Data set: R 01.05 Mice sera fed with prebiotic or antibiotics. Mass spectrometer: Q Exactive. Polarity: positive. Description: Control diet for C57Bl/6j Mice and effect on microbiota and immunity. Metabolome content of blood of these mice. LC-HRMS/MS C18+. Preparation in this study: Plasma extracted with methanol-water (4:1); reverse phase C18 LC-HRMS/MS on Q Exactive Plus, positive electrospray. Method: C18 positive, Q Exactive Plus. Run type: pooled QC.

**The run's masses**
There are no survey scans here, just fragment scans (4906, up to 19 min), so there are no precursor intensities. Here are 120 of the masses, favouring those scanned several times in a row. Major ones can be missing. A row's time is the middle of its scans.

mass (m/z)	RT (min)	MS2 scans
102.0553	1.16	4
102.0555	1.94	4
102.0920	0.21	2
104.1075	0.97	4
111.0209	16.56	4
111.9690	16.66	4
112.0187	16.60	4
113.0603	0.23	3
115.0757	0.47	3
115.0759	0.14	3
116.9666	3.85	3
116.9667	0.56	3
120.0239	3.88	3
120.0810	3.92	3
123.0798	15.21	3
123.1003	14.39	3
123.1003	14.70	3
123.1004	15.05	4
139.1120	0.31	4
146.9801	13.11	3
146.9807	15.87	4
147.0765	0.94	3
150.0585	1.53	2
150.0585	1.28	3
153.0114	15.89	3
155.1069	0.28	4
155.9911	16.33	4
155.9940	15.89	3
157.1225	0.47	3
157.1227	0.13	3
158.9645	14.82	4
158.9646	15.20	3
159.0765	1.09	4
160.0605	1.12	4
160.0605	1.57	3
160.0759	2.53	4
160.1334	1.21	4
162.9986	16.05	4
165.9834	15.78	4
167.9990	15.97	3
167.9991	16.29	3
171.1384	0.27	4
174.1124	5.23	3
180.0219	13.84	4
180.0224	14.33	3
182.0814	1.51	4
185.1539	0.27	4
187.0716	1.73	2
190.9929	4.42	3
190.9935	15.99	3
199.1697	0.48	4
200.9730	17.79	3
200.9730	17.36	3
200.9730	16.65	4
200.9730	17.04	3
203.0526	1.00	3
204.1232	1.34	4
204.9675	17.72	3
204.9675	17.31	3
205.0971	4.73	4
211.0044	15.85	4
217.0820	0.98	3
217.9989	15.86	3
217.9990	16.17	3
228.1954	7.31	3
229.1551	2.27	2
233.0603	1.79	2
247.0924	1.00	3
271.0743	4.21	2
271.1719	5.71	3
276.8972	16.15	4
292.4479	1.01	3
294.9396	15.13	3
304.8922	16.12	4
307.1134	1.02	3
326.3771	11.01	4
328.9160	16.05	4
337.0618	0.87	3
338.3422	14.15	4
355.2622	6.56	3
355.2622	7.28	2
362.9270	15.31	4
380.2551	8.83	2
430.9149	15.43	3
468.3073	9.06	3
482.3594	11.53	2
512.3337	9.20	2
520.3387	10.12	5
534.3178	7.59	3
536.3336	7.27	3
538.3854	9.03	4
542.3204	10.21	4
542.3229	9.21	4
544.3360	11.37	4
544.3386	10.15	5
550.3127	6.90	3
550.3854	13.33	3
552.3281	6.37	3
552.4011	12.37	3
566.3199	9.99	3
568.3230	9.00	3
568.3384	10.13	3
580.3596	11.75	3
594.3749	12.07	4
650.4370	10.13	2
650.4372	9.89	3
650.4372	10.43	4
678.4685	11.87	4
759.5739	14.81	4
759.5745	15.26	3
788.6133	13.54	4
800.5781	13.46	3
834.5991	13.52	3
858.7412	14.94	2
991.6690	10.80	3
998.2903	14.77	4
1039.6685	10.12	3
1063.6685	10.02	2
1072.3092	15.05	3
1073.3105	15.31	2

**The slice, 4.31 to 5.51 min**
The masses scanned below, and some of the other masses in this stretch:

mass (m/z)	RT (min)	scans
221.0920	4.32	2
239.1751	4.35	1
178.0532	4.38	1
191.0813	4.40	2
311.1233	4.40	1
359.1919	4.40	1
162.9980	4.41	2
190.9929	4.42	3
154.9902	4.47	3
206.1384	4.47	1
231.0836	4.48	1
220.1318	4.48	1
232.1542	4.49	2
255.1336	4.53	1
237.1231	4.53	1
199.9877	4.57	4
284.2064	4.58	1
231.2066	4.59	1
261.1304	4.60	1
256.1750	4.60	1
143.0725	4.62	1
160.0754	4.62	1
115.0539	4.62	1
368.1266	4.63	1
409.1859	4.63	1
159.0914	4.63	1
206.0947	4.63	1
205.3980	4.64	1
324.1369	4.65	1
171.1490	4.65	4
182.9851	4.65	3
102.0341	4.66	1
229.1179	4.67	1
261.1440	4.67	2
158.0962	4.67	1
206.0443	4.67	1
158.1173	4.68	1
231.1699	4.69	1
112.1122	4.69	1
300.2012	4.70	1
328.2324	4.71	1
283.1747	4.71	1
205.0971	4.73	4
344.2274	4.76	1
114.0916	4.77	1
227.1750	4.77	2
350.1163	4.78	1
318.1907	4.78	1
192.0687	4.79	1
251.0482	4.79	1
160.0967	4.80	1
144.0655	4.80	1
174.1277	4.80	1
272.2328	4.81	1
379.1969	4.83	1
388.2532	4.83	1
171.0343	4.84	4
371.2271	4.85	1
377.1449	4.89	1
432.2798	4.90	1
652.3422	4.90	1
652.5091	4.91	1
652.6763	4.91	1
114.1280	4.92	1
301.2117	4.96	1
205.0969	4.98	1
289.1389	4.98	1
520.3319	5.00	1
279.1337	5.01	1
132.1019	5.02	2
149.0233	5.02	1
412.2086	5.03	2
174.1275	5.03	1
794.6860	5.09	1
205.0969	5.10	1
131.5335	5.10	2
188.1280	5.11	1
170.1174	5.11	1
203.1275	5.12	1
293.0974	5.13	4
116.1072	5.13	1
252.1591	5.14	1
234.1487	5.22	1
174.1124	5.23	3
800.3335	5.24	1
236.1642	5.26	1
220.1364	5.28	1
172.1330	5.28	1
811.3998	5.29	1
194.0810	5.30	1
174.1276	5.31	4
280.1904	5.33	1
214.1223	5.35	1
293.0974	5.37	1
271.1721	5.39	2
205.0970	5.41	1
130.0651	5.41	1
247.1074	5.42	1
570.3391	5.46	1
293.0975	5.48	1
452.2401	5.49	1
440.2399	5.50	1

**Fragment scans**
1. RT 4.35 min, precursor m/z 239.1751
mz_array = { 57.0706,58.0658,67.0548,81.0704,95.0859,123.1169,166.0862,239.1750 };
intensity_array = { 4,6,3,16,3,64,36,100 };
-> C13H23N2O2+; most likely C13H22N2O2 as [M+H]+. No structure assigned.
Chance of each structure for C13H22N2O2 [M+H]+:
1-(2,2,6,6-tetramethylpiperidin-4-yl)pyrrolidine-2,5-dione, CC1(C)CC(N2C(=O)CCC2=O)CC(C)(C)N1, p=49%
1-(2,2,6,6-tetramethylpiperidin-4-yl)pyrrolidine-2,4-dione, CC1(C)CC(N2CC(=O)CC2=O)CC(C)(C)N1, p=12%
3-(2,2,6,6-tetramethylpiperidin-4-yl)pyrrolidine-2,5-dione, CC1(C)CC(C2CC(=O)NC2=O)CC(C)(C)N1, p=4%
not listed, p=35%
Peaks:
57.0706 C4H9+
58.0658 C3H8N+
67.0548 C5H7+
81.0704 C6H9+
95.0859 C7H11+
123.1169 C9H15+
166.0862 C9H12NO2+ (C4H11N lost)
239.1750 precursor

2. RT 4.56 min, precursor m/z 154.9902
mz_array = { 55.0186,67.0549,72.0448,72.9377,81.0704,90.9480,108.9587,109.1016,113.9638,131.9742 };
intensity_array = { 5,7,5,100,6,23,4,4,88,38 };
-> Likely inorganic or metal-containing ion.

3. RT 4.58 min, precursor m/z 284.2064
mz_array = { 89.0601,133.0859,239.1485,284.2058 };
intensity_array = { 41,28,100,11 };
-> [M+NH4]+ of C12H26O6; best candidate, uncertain: 3,6,9,12,15-Pentaoxaheptadecan-1-ol, CCOCCOCCOCCOCCOCCO. Likely class: Organooxygen compounds.
Chance of each structure for C12H26O6 [M+NH4]+:
3,6,9,12,15-Pentaoxaheptadecan-1-ol, CCOCCOCCOCCOCCOCCO, p=54%
not listed, p=46%
Peaks:
89.0601 C4H9O2+
133.0859 C6H13O3+
239.1485 C10H23O6+ (C2H7N lost)
284.2058 precursor

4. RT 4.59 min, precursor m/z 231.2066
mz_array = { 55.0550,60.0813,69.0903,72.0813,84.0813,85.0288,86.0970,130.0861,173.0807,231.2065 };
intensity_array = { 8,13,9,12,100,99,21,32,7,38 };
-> Tentative composition C12H27N2O2+. This spectrum alone may not be enough to confirm it.
Chance of each structure for C12H26N2O2 [M+H]+:
2-amino-6-(dipropylamino)hexanoic acid, CCCN(CCC)CCCCC(N)C(=O)O, p=15%
2-amino-6-(hexylamino)hexanoic acid, CCCCCCNCCCCC(N)C(=O)O, p=14%
not listed, p=71%
Peaks:
55.0550 C4H7+
60.0813 C3H10N+
72.0813 C4H10N+
84.0813 C5H10N+
85.0288 C4H5O2+
86.0970 C5H12N+
130.0861 C6H12NO2+
231.2065 precursor

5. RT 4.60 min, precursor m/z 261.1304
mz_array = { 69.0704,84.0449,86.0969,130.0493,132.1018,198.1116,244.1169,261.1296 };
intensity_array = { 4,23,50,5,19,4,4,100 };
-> Formula: undetermined. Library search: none.

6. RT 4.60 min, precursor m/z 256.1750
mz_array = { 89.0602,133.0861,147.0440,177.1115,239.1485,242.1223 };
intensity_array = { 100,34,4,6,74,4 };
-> [M+NH4]+ of C10H22O6: pentaethylene glycol, OCCOCCOCCOCCOCCO. Likely class: Organooxygen compounds.
Chance of each structure for C10H22O6 [M+NH4]+:
pentaethylene glycol, OCCOCCOCCOCCOCCO, p=91%
not listed, p=9%
Peaks:
89.0602 C4H9O2+
133.0861 C6H13O3+
239.1485 C10H23O6+ (NH3 lost)

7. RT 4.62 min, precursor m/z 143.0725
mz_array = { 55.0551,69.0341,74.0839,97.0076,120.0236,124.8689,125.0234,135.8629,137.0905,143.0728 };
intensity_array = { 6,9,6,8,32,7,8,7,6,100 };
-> Formula: undetermined. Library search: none.

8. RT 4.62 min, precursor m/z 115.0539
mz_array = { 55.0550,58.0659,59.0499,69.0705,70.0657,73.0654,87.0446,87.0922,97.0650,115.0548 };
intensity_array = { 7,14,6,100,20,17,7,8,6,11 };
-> Formula: undetermined. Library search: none.

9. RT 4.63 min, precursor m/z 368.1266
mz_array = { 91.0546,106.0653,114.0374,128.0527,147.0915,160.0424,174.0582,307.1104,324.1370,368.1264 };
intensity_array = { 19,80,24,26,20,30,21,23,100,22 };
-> Tentatively CC1(C)SC(C(NC(=O)C(N)c2ccccc2)C(=O)O)NC1C(=O)O or a related isomer (C16H21N3O5S, [M+H]+). Likely class: Carboxylic acids and derivatives.
Peaks:
91.0546 C7H7+
106.0653 C7H8N+
114.0374 C5H8NS+
128.0527 C6H10NS+
147.0915 C9H11N2+
160.0424 C6H10NO2S+
174.0582 C7H12NO2S+
307.1104 C15H19N2O3S+ (CH3NO2 lost)
324.1370 C15H22N3O3S+ (CO2 lost)
368.1264 precursor

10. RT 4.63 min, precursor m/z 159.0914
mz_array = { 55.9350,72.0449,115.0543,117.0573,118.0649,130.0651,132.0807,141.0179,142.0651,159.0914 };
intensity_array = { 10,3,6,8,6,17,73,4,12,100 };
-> C10H11N2+; most likely C10H10N2 as [M+H]+. No structure assigned.
Chance of each structure for C10H10N2 [M+H]+:
1,2,3,4-tetrahydropyrrolo[2,3-b]indole, c1ccc2c3c([nH]c2c1)NCC3, p=15%
not listed, p=85%
Peaks:
115.0543 C9H7+ (CH4N2 lost)
117.0573 C8H7N+•
118.0649 C8H8N+ (C2H3N lost)
130.0651 C9H8N+ (CH3N lost)
132.0807 C9H10N+ (HCN lost)
142.0651 C10H8N+ (NH3 lost)
159.0914 precursor

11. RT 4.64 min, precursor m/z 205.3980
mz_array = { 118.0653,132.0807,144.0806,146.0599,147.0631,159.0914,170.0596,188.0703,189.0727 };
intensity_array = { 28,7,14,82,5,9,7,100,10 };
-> Formula: undetermined. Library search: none.

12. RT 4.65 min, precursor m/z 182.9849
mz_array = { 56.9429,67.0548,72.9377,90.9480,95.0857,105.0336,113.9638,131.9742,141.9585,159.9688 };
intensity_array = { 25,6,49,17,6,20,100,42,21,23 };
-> Likely inorganic or metal-containing ion. A better scan would help confirm this.

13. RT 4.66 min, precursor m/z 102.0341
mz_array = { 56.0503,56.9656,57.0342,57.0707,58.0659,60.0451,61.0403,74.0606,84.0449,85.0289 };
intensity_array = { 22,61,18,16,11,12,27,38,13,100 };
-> Formula: undetermined. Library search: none.

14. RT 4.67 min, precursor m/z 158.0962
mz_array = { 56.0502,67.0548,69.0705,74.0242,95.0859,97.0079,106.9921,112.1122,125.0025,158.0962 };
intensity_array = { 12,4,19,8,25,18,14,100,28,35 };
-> Tentative composition C11H12N+. May be an in-source fragment. Much of the strong signal is not assigned to this ion.

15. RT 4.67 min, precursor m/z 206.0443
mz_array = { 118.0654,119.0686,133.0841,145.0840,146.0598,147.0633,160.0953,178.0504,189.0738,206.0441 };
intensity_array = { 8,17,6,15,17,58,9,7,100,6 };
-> Tentative composition C10H8NO4+. A better scan would help confirm this. Much of the strong signal is not assigned to this ion.

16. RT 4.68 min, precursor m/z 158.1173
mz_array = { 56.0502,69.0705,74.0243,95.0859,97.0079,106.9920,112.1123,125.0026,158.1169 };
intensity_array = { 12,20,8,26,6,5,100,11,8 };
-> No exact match. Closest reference: 2-amino-3-hydroxynonanoic acid, CCCCCCC(O)C(N)C(=O)O ([M+H-H2O]+ 172.1332), shifted by -14.0157 (-CH2). Ion formula C8H16NO2+. Treat the relationship as a lead only.
Peaks:
56.0502 C3H6N+
69.0705 C5H9+ (C3H7NO2 lost)
74.0243 C2H4NO2+ (C6H12 lost)
95.0859 C7H11+ (CH5NO2 lost)
112.1123 C7H14N+ (CH2O2 lost)
158.1169 precursor

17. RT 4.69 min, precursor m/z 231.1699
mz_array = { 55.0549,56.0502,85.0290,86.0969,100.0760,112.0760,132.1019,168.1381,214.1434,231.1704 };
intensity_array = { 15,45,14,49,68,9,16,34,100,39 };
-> Tentatively 2-(5-aminopentanoylamino)-4-methylpentanoic acid, CC(C)CC(NC(=O)CCCCN)C(=O)O or a related isomer (C11H22N2O3, [M+H]+). Likely class: Carboxylic acids and derivatives.
Peaks:
55.0549 C4H7+
56.0502 C3H6N+
85.0290 C4H5O2+
86.0969 C5H12N+
100.0760 C5H10NO+
112.0760 C6H10NO+
132.1019 C6H14NO2+ (C5H9NO lost)
168.1381 C10H18NO+ (CH5NO2 lost)
214.1434 C11H20NO3+ (NH3 lost)
231.1704 precursor

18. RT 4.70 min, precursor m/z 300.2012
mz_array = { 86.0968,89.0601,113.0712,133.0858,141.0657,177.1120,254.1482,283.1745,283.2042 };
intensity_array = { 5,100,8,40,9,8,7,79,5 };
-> [M+NH4]+ of C12H26O7: Hexaethylene glycol, OCCOCCOCCOCCOCCOCCO. Likely class: Organooxygen compounds.
Chance of each structure for C12H26O7 [M+NH4]+:
Hexaethylene glycol, OCCOCCOCCOCCOCCOCCO, p=92%
not listed, p=8%
Peaks:
89.0601 C4H9O2+
133.0858 C6H13O3+
283.1745 C12H27O7+ (NH3 lost)

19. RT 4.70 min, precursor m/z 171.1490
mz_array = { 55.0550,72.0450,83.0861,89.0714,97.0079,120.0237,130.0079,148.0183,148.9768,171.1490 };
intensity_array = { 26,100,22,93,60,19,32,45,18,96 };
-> C9H19N2O+; most likely C9H18N2O as [M+H]+. No structure assigned.
Chance of each structure for C9H18N2O [M+H]+:
3-Cyclohexyl-1,1-dimethylurea, CN(C)C(=O)NC1CCCCC1, p=42%
not listed, p=58%
Peaks:
55.0550 C4H7+
72.0450 C3H6NO+ (C6H13N lost)
83.0861 C6H11+ (C3H8N2O lost)
89.0714 C3H9N2O+ (C6H10 lost)
171.1490 precursor

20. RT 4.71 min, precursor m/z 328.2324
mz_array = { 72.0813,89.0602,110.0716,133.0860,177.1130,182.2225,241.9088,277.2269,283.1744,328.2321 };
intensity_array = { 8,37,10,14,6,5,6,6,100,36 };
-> [M+NH4]+ of C14H30O7; best candidate, uncertain: CCOCCOCCOCCOCCOCCOCCO. Likely class: Organooxygen compounds.
Chance of each structure for C14H30O7 [M+NH4]+:
CCOCCOCCOCCOCCOCCOCCO, p=60%
not listed, p=40%
Peaks:
89.0602 C4H9O2+
133.0860 C6H13O3+
177.1130 C8H17O4+
283.1744 C12H27O7+ (C2H7N lost)
328.2321 precursor

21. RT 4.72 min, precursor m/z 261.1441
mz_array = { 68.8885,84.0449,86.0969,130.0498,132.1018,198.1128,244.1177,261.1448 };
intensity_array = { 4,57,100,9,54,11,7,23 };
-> gamma-Glutamylleucine, C11H20N2O5, [M+H]+, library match (level 2). SMILES CC(C)CC(N=C(O)CCC(N)C(=O)O)C(=O)O Isomers are not excluded. Compound class: Carboxylic acids and derivatives.
Peaks:
84.0449 C4H6NO+
86.0969 C5H12N+
130.0498 C5H8NO3+
132.1018 C6H14NO2+
198.1128 C10H16NO3+ (CH5NO2 lost)
244.1177 C11H18NO5+ (NH3 lost)
261.1448 precursor

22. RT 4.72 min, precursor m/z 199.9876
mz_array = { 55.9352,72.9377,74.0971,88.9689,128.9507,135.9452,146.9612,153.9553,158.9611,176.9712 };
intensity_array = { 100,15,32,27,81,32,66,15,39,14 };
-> Likely inorganic or metal-containing ion.

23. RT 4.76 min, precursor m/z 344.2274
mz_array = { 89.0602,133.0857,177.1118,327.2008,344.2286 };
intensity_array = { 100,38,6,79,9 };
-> [M+NH4]+ of C14H30O8: heptaethylene glycol, OCCOCCOCCOCCOCCOCCOCCO. Likely class: Organooxygen compounds.
Chance of each structure for C14H30O8 [M+NH4]+:
heptaethylene glycol, OCCOCCOCCOCCOCCOCCOCCO, p=95%
not listed, p=5%
Peaks:
89.0602 C4H9O2+
133.0857 C6H13O3+
177.1118 C8H17O4+
327.2008 C14H31O8+ (NH3 lost)
344.2286 precursor

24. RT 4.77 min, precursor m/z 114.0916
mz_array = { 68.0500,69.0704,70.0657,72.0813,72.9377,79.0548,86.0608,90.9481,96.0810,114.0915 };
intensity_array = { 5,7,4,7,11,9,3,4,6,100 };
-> C6H12NO+; most likely C6H11NO as [M+H]+. No structure assigned.
Chance of each structure:
Caprolactam, OC1=NCCCCC1 as [M+H]+, p=33%
Aminocaproic acid, NCCCCCC(=O)O as [M+H-H2O]+, p=4%
not listed, p=63%
Peaks:
68.0500 C4H6N+ (C2H6O lost)
69.0704 C5H9+ (CH3NO lost)
70.0657 C4H8N+ (C2H4O lost)
72.0813 C4H10N+ (C2H2O lost)
79.0548 C6H7+ (H2O + NH3 lost)
86.0608 C4H8NO+ (C2H4 lost)
96.0810 C6H10N+ (H2O lost)
114.0915 precursor

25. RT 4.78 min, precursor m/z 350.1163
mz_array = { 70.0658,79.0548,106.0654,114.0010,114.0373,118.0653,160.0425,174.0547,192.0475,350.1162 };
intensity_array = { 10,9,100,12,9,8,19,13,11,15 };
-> Level 2: Ampicillin | C16H19N3O4S | [M+H]+ | CC1(C)SC2C(N=C(O)C(N)c3ccccc3)C(=O)N2C1C(=O)O No standard was run, so an isomer is possible. Compound class: Organoheterocyclic compounds > Lactams.
Peaks:
70.0658 C4H8N+
79.0548 C6H7+
106.0654 C7H8N+
114.0010 C4H4NOS+
114.0373 C5H8NS+
118.0653 C8H8N+
160.0425 C6H10NO2S+
174.0547 C10H8NO2+
192.0475 C10H10NOS+
350.1162 precursor

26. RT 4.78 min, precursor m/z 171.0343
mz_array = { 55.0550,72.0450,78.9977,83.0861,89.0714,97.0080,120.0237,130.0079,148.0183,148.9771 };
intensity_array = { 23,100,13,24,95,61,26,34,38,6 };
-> Formula: undetermined. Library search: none.

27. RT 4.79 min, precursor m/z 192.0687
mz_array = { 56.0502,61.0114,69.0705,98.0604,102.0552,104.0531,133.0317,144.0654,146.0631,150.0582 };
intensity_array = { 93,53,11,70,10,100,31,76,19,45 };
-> C7H13NO3S, seen as [M+H]+. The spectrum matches N-acetyl-dl-methionine, CSCCC(N=C(C)O)C(=O)O (MSI level 2). Could also be CCCC(=O)NC(CS)C(=O)O. Belongs to Organic acids and derivatives > Carboxylic acids and derivatives.
Peaks:
56.0502 C3H6N+
61.0114 C2H5S+
98.0604 C5H8NO+ (C2H6O2S lost)
102.0552 C4H8NO2+ (C3H6OS lost)
104.0531 C4H10NS+ (C3H4O3 lost)
133.0317 C5H9O2S+ (C2H5NO lost)
144.0654 C6H10NO3+ (CH4S lost)
146.0631 C6H12NOS+ (CH2O2 lost)
150.0582 C5H12NO2S+ (C2H2O lost)

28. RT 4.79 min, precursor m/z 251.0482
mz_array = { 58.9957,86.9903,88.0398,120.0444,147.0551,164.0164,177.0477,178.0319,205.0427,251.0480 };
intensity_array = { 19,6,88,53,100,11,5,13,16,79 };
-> C11H11N2O3S+; most likely C11H10N2O3S as [M+H]+. No structure assigned.
Chance of each structure for C11H10N2O3S [M+H]+:
O=C(O)C1CSC2(N1)C(=O)Nc1ccccc12, p=26%
O=C(O)C1CSC2Nc3ccccc3C(=O)N21 (in silico), p=9%
not listed, p=65%
Peaks:
58.9957 C2H3S+
86.9903 C3H3OS+
88.0398 C3H6NO2+
120.0444 C7H6NO+
147.0551 C8H7N2O+
164.0164 C8H6NOS+ (C3H5NO2 lost)
177.0477 C9H9N2S+ (C2H2O3 lost)
178.0319 C9H8NOS+ (C2H3NO2 lost)
205.0427 C10H9N2OS+ (CH2O2 lost)
251.0480 precursor

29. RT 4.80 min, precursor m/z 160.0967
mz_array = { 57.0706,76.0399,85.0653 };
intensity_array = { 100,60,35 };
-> The ion is C7H14NO3+. Likely class: Carboxylic acids and derivatives.
Peaks:
57.0706 C4H9+
76.0399 C2H6NO2+ (C5H8O lost)
85.0653 C5H9O+ (C2H5NO2 lost)

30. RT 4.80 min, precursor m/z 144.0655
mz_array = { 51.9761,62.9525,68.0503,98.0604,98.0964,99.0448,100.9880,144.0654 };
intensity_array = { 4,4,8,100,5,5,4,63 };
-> The ion is C6H10NO3+. May be an in-source fragment.
Peaks:
68.0503 C4H6N+ (C2H4O3 lost)
98.0604 C5H8NO+ (CH2O2 lost)
99.0448 C5H7O2+ (CH3NO lost)
144.0654 precursor

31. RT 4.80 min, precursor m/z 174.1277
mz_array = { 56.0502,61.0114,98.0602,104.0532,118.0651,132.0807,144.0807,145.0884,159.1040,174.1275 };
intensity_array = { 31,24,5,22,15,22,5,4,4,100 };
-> The ion is C12H16N+.
Chance of each structure for C12H15N [M+H]+:
2,2,4-Trimethyl-1,2-dihydroquinoline, CC1=CC(C)(C)Nc2ccccc21, p=26%
not listed, p=74%
Peaks:
56.0502 C3H6N+
118.0651 C8H8N+ (C4H8 lost)
132.0807 C9H10N+ (C3H6 lost)
144.0807 C10H10N+ (C2H6 lost)
145.0884 C10H11N+•
159.1040 C11H13N+•
174.1275 precursor

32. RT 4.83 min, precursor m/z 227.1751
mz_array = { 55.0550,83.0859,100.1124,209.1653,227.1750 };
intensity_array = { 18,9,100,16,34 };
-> The ion is C12H23N2O2+.
Peaks:
55.0550 C4H7+
83.0859 C6H11+
100.1124 C6H14N+
209.1653 C12H21N2O+ (H2O lost)
227.1750 precursor

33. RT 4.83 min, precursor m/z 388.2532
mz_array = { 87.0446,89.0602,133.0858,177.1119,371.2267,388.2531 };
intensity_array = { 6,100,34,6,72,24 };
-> [M+NH4]+ of C16H34O9: Octaethylene glycol, OCCOCCOCCOCCOCCOCCOCCOCCO. Likely class: Organooxygen compounds.
Chance of each structure for C16H34O9 [M+NH4]+:
Octaethylene glycol, OCCOCCOCCOCCOCCOCCOCCOCCO, p=92%
not listed, p=8%
Peaks:
87.0446 C4H7O2+
89.0602 C4H9O2+
133.0858 C6H13O3+
177.1119 C8H17O4+
371.2267 C16H35O9+ (NH3 lost)
388.2531 precursor

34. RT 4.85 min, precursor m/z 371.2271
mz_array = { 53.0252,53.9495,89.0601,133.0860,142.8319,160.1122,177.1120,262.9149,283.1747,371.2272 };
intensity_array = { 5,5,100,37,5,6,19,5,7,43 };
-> Elutes with scan 33, and the two masses fit one molecule, C16H34O9, as [M+NH4]+ there and [M+H]+ here. Likely Octaethylene glycol, OCCOCCOCCOCCOCCOCCOCCOCCO (C16H34O9, [M+H]+). Likely class: Organooxygen compounds.
Chance of each structure for C16H34O9 [M+H]+:
Octaethylene glycol, OCCOCCOCCOCCOCCOCCOCCOCCO, p=90%
not listed, p=10%
Peaks:
89.0601 C4H9O2+
133.0860 C6H13O3+
177.1120 C8H17O4+
283.1747 C12H27O7+ (C4H8O2 lost)
371.2272 precursor

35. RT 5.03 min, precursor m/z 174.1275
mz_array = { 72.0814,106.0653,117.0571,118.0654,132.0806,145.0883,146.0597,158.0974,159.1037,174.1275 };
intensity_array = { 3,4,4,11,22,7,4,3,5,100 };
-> [M+H]+ of C12H15N. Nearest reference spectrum 2,2,4-Trimethyl-1,2-dihydroquinoline, c1cccc2c1C(C)=CC(C)(C)N2; the fit is partial, so an isomer is as likely. Compound class: Organoheterocyclic compounds > Quinolines and derivatives.
Peaks:
118.0654 C8H8N+ (C4H8 lost)
132.0806 C9H10N+ (C3H6 lost)
145.0883 C10H11N+•
158.0974 C11H12N+ (CH4 lost)
159.1037 C11H13N+•
174.1275 precursor

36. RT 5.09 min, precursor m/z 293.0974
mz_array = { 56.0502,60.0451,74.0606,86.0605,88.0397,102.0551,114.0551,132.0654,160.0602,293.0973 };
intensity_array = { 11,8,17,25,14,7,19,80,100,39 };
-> C10H16N2O8, seen as [M+H]+. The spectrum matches EDTA, O=C(O)CN(CCN(CC(=O)O)CC(=O)O)CC(=O)O (MSI level 2). (Organic acids and derivatives / Carboxylic acids and derivatives).
Peaks:
56.0502 C3H6N+
60.0451 C2H6NO+
74.0606 C3H8NO+
86.0605 C4H8NO+
88.0397 C3H6NO2+
102.0551 C4H8NO2+
114.0551 C5H8NO2+
132.0654 C5H10NO3+
160.0602 C6H10NO4+
293.0973 precursor

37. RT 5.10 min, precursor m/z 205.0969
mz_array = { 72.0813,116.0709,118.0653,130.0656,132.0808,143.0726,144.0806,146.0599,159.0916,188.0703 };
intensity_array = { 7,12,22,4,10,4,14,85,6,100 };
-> C11H12N2O2, seen as [M+H]+. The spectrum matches Tryptophan, c1(CC(N)C(=O)O)c[nH]c2ccccc12 (MSI level 2). The isomer O=C(O)CNCc1c[nH]c2ccccc12 fits about as well. Belongs to Organoheterocyclic compounds / Indoles and derivatives.
Peaks:
118.0653 C8H8N+ (C3H5NO2 lost)
130.0656 C9H8N+ (C2H5NO2 lost)
132.0808 C9H10N+ (C2H3NO2 lost)
144.0806 C10H10N+ (CH3NO2 lost)
146.0599 C9H8NO+ (C2H5NO lost)
159.0916 C10H11N2+ (CH2O2 lost)
188.0703 C11H10NO2+ (NH3 lost)

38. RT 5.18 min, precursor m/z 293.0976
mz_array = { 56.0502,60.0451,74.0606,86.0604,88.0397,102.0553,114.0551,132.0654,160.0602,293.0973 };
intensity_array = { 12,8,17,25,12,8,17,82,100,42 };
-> [M+H]+ of EDTA (C10H16N2O8); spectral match. O=C(O)CN(CCN(CC(=O)O)CC(=O)O)CC(=O)O. Class: Organic acids and derivatives / Carboxylic acids and derivatives.
Peaks:
56.0502 C3H6N+
60.0451 C2H6NO+
74.0606 C3H8NO+
86.0604 C4H8NO+
88.0397 C3H6NO2+
102.0553 C4H8NO2+
114.0551 C5H8NO2+
132.0654 C5H10NO3+
160.0602 C6H10NO4+
293.0973 precursor

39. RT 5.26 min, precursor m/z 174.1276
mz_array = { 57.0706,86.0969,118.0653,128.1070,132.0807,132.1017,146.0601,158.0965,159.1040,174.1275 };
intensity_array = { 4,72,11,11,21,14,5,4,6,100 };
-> The ion is C12H16N+.
Chance of each structure for C12H15N [M+H]+:
2,2,4-Trimethyl-1,2-dihydroquinoline, CC1=CC(C)(C)Nc2ccccc21, p=35%
not listed, p=65%
Peaks:
57.0706 C4H9+
86.0969 C5H12N+ (C7H4 lost)
118.0653 C8H8N+ (C4H8 lost)
132.0807 C9H10N+ (C3H6 lost)
158.0965 C11H12N+ (CH4 lost)
174.1275 precursor

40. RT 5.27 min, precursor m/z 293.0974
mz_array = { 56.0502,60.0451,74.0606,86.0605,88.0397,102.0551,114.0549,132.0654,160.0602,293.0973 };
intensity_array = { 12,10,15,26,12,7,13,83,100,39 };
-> Neutral formula C10H16N2O8 ([M+H]+); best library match EDTA, SMILES O=C(O)CN(CCN(CC(=O)O)CC(=O)O)CC(=O)O. (Organic acids and derivatives / Carboxylic acids and derivatives).
Peaks:
56.0502 C3H6N+
60.0451 C2H6NO+
74.0606 C3H8NO+
86.0605 C4H8NO+
88.0397 C3H6NO2+
102.0551 C4H8NO2+
114.0549 C5H8NO2+
132.0654 C5H10NO3+
160.0602 C6H10NO4+
293.0973 precursor

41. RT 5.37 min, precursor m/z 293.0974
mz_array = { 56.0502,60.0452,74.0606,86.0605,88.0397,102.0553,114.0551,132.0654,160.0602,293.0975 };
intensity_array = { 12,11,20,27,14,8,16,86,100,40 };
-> C10H16N2O8, seen as [M+H]+. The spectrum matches EDTA, O=C(O)CN(CCN(CC(=O)O)CC(=O)O)CC(=O)O (MSI level 2). Belongs to Carboxylic acids and derivatives.
Peaks:
56.0502 C3H6N+
60.0452 C2H6NO+
74.0606 C3H8NO+
86.0605 C4H8NO+
88.0397 C3H6NO2+
102.0553 C4H8NO2+
114.0551 C5H8NO2+
132.0654 C5H10NO3+
160.0602 C6H10NO4+
293.0975 precursor

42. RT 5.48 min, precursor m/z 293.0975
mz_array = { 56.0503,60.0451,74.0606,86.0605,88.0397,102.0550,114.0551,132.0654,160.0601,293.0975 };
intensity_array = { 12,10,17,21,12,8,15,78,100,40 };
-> [M+H]+ of EDTA (C10H16N2O8); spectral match. C(=O)(O)CN(CCN(CC(=O)O)CC(=O)O)CC(=O)O. Belongs to Organic acids and derivatives > Carboxylic acids and derivatives.
Peaks:
56.0503 C3H6N+
60.0451 C2H6NO+
74.0606 C3H8NO+
86.0605 C4H8NO+
88.0397 C3H6NO2+
102.0550 C4H8NO2+
114.0551 C5H8NO2+
132.0654 C5H10NO3+
160.0601 C6H10NO4+
293.0975 precursor

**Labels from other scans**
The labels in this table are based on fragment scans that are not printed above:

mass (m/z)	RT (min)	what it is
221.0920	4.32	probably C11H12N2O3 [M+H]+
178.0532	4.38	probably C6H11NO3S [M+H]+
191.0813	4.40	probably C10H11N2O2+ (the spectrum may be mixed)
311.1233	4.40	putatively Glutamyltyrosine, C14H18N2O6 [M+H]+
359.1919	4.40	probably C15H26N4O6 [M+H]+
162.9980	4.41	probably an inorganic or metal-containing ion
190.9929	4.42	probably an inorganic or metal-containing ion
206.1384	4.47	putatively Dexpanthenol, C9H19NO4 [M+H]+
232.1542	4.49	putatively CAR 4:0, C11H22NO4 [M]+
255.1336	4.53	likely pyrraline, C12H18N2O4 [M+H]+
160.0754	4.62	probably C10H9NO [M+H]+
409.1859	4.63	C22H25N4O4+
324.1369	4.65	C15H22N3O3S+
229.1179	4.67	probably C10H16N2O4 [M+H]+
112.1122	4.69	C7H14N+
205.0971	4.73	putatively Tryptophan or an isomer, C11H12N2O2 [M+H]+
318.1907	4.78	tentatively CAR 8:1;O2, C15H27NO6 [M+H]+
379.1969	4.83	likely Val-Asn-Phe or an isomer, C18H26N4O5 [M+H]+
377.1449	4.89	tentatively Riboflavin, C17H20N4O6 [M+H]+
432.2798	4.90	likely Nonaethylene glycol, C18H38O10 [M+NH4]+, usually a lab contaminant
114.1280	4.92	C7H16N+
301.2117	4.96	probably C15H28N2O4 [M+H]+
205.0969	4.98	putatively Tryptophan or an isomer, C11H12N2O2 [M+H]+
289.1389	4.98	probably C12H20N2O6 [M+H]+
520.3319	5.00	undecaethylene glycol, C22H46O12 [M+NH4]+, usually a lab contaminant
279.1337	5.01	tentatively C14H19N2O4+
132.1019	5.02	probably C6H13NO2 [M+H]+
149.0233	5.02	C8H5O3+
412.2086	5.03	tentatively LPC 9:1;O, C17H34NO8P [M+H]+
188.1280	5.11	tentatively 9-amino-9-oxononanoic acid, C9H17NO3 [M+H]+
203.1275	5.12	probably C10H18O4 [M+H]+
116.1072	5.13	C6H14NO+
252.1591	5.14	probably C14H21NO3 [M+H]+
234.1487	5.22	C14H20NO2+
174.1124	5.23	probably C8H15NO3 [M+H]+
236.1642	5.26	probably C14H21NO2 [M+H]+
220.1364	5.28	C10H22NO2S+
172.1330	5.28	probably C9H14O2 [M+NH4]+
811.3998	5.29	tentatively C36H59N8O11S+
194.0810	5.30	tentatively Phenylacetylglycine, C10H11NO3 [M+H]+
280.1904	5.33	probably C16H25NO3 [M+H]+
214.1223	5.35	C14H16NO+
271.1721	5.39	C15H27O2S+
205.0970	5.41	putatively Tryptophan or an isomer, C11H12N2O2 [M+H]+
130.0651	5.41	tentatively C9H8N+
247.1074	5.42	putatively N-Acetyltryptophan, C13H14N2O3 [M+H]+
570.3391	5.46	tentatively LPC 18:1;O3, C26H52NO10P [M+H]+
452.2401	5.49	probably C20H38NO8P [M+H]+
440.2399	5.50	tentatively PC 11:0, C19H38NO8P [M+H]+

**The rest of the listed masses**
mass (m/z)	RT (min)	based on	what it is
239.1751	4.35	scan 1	probably C13H22N2O2 [M+H]+
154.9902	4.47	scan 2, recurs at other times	probably an inorganic or metal-containing ion (perhaps background, or a peak's tail)
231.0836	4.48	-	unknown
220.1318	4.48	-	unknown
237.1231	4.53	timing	probably [M+H-H2O]+ of the molecule that gives 255.1336 (likely pyrraline)
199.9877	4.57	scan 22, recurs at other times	probably an inorganic or metal-containing ion (perhaps background, or a peak's tail)
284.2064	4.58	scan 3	tentatively 3,6,9,12,15-Pentaoxaheptadecan-1-ol, C12H26O6 [M+NH4]+, usually a lab contaminant
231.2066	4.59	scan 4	tentatively C12H27N2O2+
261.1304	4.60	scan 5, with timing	probably [M+Na]+ of the molecule that gives 256.1750 (pentaethylene glycol), usually a lab contaminant
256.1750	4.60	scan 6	pentaethylene glycol, C10H22O6 [M+NH4]+, usually a lab contaminant
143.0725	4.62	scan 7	unknown
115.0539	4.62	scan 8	unknown
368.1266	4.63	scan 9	tentatively CC1(C)SC(C(NC(=O)C(N)c2ccccc2)C(=O)O)NC1C(=O)O or an isomer, C16H21N3O5S [M+H]+
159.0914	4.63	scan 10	probably C10H10N2 [M+H]+
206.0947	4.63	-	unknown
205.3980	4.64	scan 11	unknown
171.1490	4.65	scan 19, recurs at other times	probably C9H18N2O [M+H]+ (perhaps background, or a peak's tail)
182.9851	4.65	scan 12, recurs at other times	probably an inorganic or metal-containing ion (perhaps background, or a peak's tail)
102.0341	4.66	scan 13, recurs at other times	unknown (perhaps background, or a peak's tail)
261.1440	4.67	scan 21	putatively gamma-Glutamylleucine or an isomer, C11H20N2O5 [M+H]+
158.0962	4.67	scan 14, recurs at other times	tentatively C11H12N+ (the spectrum may be mixed) (perhaps background, or a peak's tail)
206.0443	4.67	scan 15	tentatively C10H8NO4+ (the spectrum may be mixed)
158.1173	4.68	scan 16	C8H16NO2+
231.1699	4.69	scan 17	tentatively 2-(5-aminopentanoylamino)-4-methylpentanoic acid or an isomer, C11H22N2O3 [M+H]+
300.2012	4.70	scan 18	Hexaethylene glycol, C12H26O7 [M+NH4]+, usually a lab contaminant
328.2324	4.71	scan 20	tentatively CCOCCOCCOCCOCCOCCOCCO, C14H30O7 [M+NH4]+, usually a lab contaminant
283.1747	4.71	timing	probably [M+H]+ of the molecule that gives 300.2012 (Hexaethylene glycol), usually a lab contaminant
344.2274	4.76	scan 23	heptaethylene glycol, C14H30O8 [M+NH4]+, usually a lab contaminant
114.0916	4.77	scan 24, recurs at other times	probably C6H11NO [M+H]+ (perhaps background, or a peak's tail)
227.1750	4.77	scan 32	C12H23N2O2+
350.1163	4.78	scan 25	putatively Ampicillin, C16H19N3O4S [M+H]+
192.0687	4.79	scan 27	putatively N-acetyl-dl-methionine or an isomer, C7H13NO3S [M+H]+
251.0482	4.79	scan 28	probably C11H10N2O3S [M+H]+
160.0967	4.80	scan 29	C7H14NO3+
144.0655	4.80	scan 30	C6H10NO3+
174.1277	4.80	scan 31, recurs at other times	C12H16N+ (perhaps background, or a peak's tail)
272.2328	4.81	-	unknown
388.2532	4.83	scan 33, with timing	probably [M+NH4]+ of the molecule that gives 371.2271 (likely Octaethylene glycol), usually a lab contaminant
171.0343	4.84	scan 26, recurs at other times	unknown (perhaps background, or a peak's tail)
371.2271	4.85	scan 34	likely Octaethylene glycol, C16H34O9 [M+H]+, usually a lab contaminant
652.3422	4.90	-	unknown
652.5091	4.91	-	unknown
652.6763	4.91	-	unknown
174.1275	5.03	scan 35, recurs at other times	tentatively 2,2,4-Trimethyl-1,2-dihydroquinoline or an isomer, C12H15N [M+H]+, usually a lab contaminant (perhaps background, or a peak's tail)
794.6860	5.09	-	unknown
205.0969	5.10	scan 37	putatively Tryptophan or an isomer, C11H12N2O2 [M+H]+
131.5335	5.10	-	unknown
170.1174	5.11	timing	probably [M+H-H2O]+ of the molecule that gives 188.1280 (tentatively 9-amino-9-oxononanoic acid)
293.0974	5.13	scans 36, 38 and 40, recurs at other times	putatively EDTA, C10H16N2O8 [M+H]+, usually a lab contaminant (perhaps background, or a peak's tail)
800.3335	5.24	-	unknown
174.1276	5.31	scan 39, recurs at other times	C12H16N+ (perhaps background, or a peak's tail)
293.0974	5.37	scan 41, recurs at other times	putatively EDTA, C10H16N2O8 [M+H]+, usually a lab contaminant (perhaps background, or a peak's tail)
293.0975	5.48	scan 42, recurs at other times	putatively EDTA, C10H16N2O8 [M+H]+, usually a lab contaminant (perhaps background, or a peak's tail)

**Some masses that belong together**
- At 4.53 min, 2 masses probably come from one molecule, likely pyrraline (C12H18N2O4): 255.1336 [M+H]+ and 237.1231 [M+H-H2O]+.
- At 4.60 min, 2 masses probably come from one molecule, pentaethylene glycol (C10H22O6), usually a lab contaminant: 256.1750 [M+NH4]+ and 261.1304 [M+Na]+.
- At 4.70 min, 2 masses probably come from one molecule, Hexaethylene glycol (C12H26O7), usually a lab contaminant: 300.2012 [M+NH4]+ and 283.1747 [M+H]+.
- At 4.85 min, 2 masses probably come from one molecule, likely Octaethylene glycol (C16H34O9), usually a lab contaminant: 371.2271 [M+H]+ and 388.2532 [M+NH4]+.
- At 5.11 min, 2 masses probably come from one molecule, tentatively 9-amino-9-oxononanoic acid (C9H17NO3): 188.1280 [M+H]+ and 170.1174 [M+H-H2O]+.